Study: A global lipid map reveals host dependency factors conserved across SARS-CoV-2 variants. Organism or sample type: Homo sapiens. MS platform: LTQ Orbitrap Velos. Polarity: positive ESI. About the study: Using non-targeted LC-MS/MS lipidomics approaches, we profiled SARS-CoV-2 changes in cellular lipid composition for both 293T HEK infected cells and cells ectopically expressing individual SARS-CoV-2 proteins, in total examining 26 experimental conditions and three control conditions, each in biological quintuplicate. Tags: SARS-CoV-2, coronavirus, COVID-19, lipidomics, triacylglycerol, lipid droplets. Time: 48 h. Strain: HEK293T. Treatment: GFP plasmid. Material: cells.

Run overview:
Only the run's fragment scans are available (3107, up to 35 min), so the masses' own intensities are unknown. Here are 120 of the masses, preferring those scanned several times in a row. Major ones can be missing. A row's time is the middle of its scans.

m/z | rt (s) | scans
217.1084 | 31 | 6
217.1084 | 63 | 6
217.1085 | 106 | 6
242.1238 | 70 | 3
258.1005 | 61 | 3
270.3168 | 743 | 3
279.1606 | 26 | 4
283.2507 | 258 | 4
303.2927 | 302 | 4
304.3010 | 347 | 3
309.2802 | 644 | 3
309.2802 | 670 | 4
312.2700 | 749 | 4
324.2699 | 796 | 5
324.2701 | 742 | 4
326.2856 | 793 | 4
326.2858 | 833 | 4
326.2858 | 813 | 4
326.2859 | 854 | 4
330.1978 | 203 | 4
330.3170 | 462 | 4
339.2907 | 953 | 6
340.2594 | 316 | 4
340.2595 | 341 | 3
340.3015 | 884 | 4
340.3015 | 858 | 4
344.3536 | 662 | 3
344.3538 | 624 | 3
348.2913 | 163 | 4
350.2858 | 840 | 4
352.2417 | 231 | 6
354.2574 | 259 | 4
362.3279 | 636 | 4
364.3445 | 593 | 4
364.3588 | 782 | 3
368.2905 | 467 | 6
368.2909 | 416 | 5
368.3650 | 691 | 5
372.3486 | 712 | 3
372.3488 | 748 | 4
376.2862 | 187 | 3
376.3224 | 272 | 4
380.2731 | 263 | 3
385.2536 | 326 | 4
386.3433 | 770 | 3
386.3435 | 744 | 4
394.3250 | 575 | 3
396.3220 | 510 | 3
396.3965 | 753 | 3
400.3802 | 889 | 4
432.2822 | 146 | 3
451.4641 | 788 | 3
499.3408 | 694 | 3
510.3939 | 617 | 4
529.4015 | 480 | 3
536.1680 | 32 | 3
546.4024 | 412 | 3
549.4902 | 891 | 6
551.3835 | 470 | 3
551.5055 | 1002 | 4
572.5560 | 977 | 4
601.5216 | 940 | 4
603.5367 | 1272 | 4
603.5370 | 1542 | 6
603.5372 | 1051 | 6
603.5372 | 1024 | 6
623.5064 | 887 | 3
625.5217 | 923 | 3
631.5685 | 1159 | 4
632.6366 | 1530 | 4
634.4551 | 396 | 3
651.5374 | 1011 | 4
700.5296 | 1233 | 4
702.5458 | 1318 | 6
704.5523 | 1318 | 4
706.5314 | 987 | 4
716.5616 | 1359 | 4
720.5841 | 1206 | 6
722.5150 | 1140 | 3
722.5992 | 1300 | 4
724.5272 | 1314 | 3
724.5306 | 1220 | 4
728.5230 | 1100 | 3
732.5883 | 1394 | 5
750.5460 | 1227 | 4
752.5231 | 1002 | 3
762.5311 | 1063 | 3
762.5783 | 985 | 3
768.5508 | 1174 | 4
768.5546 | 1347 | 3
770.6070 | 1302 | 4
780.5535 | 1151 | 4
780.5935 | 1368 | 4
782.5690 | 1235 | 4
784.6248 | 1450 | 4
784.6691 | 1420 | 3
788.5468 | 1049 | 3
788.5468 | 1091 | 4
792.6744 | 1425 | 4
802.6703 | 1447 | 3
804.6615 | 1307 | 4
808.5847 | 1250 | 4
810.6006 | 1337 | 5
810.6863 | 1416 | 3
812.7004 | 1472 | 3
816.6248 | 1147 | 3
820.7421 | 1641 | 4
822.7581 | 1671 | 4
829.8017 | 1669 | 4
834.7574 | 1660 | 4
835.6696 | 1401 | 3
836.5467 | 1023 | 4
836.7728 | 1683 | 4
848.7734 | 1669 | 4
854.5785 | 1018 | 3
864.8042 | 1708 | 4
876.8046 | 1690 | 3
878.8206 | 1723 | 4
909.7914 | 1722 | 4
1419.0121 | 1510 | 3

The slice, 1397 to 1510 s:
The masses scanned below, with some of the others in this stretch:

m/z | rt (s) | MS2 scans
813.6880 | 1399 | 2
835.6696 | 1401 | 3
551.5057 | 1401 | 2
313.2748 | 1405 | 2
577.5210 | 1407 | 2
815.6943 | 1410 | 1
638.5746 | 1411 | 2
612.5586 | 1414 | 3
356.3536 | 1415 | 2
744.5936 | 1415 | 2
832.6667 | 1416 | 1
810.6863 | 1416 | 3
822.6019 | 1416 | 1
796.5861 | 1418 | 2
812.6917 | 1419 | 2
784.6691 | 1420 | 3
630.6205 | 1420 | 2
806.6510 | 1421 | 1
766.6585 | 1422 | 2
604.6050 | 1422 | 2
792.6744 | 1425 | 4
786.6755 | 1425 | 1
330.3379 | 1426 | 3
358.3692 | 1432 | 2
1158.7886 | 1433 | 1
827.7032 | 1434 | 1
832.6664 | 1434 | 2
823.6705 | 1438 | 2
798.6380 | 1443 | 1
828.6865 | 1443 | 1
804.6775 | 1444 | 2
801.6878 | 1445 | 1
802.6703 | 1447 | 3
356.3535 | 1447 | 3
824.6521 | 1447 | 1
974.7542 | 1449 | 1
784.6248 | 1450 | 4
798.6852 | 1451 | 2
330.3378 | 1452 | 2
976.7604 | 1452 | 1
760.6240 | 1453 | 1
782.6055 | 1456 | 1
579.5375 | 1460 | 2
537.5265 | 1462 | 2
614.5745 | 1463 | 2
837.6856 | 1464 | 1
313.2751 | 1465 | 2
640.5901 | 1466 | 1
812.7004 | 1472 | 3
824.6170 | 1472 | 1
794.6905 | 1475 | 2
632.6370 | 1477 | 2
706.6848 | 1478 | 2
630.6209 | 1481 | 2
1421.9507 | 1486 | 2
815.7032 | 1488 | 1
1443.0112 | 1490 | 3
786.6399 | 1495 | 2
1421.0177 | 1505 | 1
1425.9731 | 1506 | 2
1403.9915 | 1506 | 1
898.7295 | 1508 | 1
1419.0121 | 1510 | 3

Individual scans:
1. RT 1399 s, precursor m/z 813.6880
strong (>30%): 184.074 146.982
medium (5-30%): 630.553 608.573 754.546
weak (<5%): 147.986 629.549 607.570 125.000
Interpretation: Likely the lipid SM 42:2;O2 (C47H93N2O6P, [M+H]+). This ion alone may not settle the call.
Assigned peaks:
184.074: C5H15NO4P+

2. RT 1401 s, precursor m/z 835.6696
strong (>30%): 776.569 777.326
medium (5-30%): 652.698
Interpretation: Comes out with scan 1, and together they fit one molecule, C47H93N2O6P, as [M+H]+ there and [M+Na]+ here. So this ion is probably C47H93N2NaO6P+.

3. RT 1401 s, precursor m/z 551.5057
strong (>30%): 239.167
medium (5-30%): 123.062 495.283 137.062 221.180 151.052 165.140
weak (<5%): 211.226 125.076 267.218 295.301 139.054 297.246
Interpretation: Best ion formula, uncertain: C35H67O4+. A better scan would help confirm this. Much of the strong signal is not assigned to this ion.

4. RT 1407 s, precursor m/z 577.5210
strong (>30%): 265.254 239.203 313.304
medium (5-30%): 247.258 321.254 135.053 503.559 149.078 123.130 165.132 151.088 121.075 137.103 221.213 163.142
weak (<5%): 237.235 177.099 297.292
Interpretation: Best ion formula, uncertain: C37H69O4+. Much of the strong signal is not assigned to this ion.

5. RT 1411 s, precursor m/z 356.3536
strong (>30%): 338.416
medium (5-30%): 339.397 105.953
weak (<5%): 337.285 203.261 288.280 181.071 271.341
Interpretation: Composition C22H46NO2+; not identified further. Much of the strong signal is not assigned to this ion.

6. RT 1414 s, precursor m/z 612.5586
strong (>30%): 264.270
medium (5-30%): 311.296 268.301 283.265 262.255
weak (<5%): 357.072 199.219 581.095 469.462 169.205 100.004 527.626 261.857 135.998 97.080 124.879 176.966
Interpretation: Best ion formula, uncertain: C37H74NO5+.
Assigned peaks:
262.255: C18H32N+
264.270: C18H34N+
268.301: C18H38N+
283.265: C18H35O2+
311.296: C20H39O2+

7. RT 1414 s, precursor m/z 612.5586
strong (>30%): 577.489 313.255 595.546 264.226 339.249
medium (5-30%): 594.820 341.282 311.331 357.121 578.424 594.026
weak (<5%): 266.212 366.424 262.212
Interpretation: Best ion formula, uncertain: C37H74NO5+. Much of the strong signal is not assigned to this ion.

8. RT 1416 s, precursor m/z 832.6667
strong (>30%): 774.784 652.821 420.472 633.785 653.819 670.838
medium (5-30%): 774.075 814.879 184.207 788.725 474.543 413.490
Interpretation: Best ion formula, uncertain: C48H91NNaO8+. This ion alone may not settle the call.

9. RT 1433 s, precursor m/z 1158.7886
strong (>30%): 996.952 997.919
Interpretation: Best ion formula, uncertain: C60H113NNaO18+. This ion alone may not settle the call.

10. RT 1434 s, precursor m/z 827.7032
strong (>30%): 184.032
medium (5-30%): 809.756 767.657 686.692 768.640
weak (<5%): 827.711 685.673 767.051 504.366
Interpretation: Tentatively the lipid SM 43:2;O2 (C48H95N2O6P, [M+H]+).

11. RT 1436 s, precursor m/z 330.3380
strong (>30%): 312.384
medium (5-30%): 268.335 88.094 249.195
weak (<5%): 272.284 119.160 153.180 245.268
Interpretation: Best ion formula, uncertain: C20H44NO2+. Much of the strong signal is not assigned to this ion.

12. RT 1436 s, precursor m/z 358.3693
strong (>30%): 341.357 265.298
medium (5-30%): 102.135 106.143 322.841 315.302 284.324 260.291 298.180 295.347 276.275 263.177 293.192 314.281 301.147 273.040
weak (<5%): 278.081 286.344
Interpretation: Best ion formula, uncertain: C22H48NO2+. A better scan would help confirm this.

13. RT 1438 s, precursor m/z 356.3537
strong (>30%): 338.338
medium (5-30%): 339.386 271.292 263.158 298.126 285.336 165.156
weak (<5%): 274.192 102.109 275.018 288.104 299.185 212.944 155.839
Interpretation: Best ion formula, uncertain: C22H46NO2+.

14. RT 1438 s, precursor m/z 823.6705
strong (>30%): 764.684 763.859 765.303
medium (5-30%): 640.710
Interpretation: Composition C46H93N2NaO6P+; not identified further. A better scan would help confirm this. Much of the strong signal is not assigned to this ion.

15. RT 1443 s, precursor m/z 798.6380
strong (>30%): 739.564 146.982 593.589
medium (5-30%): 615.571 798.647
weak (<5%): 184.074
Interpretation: Likely the lipid PC O-36:0 (C44H90NO7P, [M+Na]+).
Assigned peaks:
146.982: C2H5NaO4P+
593.589: C39H77O3+
615.571: C39H76NaO3+ (loss of C5H14NO4P)
739.564: C41H81NaO7P+ (loss of C3H9N)
798.647: C44H90NNaO7P+ (precursor)

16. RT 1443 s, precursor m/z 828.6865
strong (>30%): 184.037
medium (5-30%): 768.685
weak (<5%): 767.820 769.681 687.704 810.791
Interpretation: Ion C48H95NO7P+, likely [M+H]+ of C48H94NO7P; structure open. A better scan would help confirm this.
Assigned peaks:
184.037: C4H11NO5P+

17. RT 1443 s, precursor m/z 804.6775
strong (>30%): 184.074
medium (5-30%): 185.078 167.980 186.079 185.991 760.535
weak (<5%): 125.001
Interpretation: Likely the lipid PC O-38:1 (C46H92NO7P, [M+H]+). The selected precursor is its M+2 isotope peak.

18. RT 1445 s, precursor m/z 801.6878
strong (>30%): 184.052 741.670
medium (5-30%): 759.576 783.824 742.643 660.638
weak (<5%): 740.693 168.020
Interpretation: Likely the lipid SM 41:1;O2 (C46H93N2O6P, [M+H]+). A better scan would help confirm this.

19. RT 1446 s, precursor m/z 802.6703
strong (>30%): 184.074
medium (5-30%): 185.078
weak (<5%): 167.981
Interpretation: [M+H]+ of PC O-38:1, C46H92NO7P (rule-based lipid annotation).
Assigned peaks:
184.074: C5H15NO4P+

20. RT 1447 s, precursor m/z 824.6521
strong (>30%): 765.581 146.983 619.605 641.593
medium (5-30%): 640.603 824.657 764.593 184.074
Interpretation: Comes out with scan 19, and together they fit one molecule, C46H92NO7P, as [M+H]+ there and [M+Na]+ here. So this ion is probably C46H92NNaO7P+.
Assigned peaks:
146.983: C2H5NaO4P+
619.605: C41H79O3+
640.603: C41H79NNaO2+ (loss of C5H13O5P)
765.581: C43H83NaO7P+ (loss of C3H9N)
824.657: C46H92NNaO7P+ (precursor)

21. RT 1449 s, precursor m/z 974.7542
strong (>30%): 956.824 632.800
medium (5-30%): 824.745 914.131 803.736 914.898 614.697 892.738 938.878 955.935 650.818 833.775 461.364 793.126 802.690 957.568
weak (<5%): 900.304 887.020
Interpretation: Best ion formula, uncertain: C54H104NO13+. A better scan would help confirm this.

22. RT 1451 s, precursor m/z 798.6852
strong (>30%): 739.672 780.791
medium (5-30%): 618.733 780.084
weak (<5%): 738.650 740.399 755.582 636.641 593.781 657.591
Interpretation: Tentatively the lipid HexCer 41:0;O3 (C47H93NO9, [M+H-H2O]+).

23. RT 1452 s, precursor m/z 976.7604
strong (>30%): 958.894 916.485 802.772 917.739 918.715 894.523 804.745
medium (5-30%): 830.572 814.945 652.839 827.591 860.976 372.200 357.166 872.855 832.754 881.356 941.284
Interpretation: Best ion formula, uncertain: C54H104NO13+. The selected precursor is its M+2 isotope peak.

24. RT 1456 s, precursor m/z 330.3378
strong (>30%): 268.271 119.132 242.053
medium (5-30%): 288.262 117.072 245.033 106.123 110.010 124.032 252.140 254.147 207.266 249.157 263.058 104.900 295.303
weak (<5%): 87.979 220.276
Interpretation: Best ion formula, uncertain: C20H44NO2+. Much of the strong signal is not assigned to this ion.

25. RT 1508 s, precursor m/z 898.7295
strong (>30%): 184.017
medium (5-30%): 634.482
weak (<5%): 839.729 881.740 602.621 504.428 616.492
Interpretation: Ion C52H101NO8P+, likely [M+H]+ of C52H100NO8P; structure open.
Assigned peaks:
184.017: C7H7NO3P+
634.482: C34H69NO7P+

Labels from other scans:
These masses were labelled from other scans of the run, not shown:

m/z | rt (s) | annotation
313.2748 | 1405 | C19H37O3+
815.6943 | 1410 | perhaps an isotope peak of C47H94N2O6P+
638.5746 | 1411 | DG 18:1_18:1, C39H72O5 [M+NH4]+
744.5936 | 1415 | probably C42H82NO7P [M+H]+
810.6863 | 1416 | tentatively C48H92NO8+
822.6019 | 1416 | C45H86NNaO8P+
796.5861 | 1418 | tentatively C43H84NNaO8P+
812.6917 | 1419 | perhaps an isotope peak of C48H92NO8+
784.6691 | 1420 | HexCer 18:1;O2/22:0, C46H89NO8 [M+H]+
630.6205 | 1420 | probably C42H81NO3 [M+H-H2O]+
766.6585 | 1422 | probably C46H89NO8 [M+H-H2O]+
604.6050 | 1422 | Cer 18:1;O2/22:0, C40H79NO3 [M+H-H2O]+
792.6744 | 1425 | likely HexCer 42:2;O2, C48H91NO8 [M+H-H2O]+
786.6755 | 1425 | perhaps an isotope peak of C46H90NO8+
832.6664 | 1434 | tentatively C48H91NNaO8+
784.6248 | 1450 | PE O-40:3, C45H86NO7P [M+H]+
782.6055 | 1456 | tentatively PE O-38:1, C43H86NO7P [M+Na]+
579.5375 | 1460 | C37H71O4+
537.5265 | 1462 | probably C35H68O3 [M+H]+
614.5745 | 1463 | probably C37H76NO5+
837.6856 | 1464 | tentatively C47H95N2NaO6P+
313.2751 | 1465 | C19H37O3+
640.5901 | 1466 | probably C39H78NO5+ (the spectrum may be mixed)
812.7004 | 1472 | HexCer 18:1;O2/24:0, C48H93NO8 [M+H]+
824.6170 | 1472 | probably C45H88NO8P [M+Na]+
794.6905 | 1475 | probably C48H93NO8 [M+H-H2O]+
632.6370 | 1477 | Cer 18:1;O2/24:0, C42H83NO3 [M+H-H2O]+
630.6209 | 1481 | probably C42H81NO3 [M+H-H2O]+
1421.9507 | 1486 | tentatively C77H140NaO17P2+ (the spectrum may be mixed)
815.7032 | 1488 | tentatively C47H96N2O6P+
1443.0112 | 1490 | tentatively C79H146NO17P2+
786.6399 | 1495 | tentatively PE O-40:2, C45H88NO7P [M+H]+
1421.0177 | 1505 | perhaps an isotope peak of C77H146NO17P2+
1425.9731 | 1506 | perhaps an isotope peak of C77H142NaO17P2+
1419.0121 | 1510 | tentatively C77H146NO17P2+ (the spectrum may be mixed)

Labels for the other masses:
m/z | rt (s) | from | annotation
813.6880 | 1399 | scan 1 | likely SM 42:2;O2, C47H93N2O6P [M+H]+
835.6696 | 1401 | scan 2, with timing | probably [M+Na]+ of the molecule that gives 813.6880 (likely SM 42:2;O2)
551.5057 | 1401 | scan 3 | tentatively C35H67O4+ (the spectrum may be mixed)
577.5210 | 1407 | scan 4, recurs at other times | tentatively C37H69O4+ (the spectrum may be mixed) (perhaps background, or a peak's tail)
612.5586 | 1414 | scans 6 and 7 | tentatively C37H74NO5+
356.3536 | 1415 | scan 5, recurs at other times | probably C22H46NO2+ (the spectrum may be mixed) (perhaps background, or a peak's tail)
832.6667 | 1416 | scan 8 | tentatively C48H91NNaO8+
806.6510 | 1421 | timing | probably [M+Na]+ of the molecule that gives 784.6691 (HexCer 18:1;O2/22:0)
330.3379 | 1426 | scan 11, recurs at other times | tentatively C20H44NO2+ (the spectrum may be mixed) (perhaps background, or a peak's tail)
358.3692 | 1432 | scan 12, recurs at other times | tentatively C22H48NO2+ (perhaps background, or a peak's tail)
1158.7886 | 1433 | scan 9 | tentatively C60H113NNaO18+
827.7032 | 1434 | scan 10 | tentatively SM 43:2;O2, C48H95N2O6P [M+H]+
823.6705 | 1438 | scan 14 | probably C46H93N2NaO6P+ (the spectrum may be mixed)
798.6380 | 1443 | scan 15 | likely PC O-36:0, C44H90NO7P [M+Na]+
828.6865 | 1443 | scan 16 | probably C48H94NO7P [M+H]+
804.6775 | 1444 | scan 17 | perhaps an isotope peak of C46H93NO7P+
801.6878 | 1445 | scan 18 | likely SM 41:1;O2, C46H93N2O6P [M+H]+
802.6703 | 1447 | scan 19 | PC O-38:1, C46H92NO7P [M+H]+
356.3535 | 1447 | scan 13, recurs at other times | tentatively C22H46NO2+ (perhaps background, or a peak's tail)
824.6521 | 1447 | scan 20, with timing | probably [M+Na]+ of the molecule that gives 802.6703 (PC O-38:1)
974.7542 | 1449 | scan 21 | tentatively C54H104NO13+
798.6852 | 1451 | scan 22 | tentatively HexCer 41:0;O3, C47H93NO9 [M+H-H2O]+
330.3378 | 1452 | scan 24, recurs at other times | tentatively C20H44NO2+ (the spectrum may be mixed) (perhaps background, or a peak's tail)
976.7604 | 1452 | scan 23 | perhaps an isotope peak of C54H104NO13+
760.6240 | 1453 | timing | probably [M+H]+ of the molecule that gives 782.6055 (tentatively PE O-38:1)
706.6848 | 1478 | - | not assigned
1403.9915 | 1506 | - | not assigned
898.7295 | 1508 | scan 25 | probably C52H100NO8P [M+H]+

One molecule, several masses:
- At 1399 s, 2 masses probably come from one molecule, likely SM 42:2;O2 (C47H93N2O6P): 813.6880 [M+H]+ and 835.6696 [M+Na]+.
- At 1420 s, 2 masses probably come from one molecule, HexCer 18:1;O2/22:0 (C46H89NO8): 784.6691 [M+H]+ and 806.6510 [M+Na]+.
- At 1447 s, 2 masses probably come from one molecule, PC O-38:1 (C46H92NO7P): 802.6703 [M+H]+ and 824.6521 [M+Na]+.
- At 1456 s, 2 masses probably come from one molecule, tentatively PE O-38:1 (C43H86NO7P): 782.6055 [M+Na]+ and 760.6240 [M+H]+.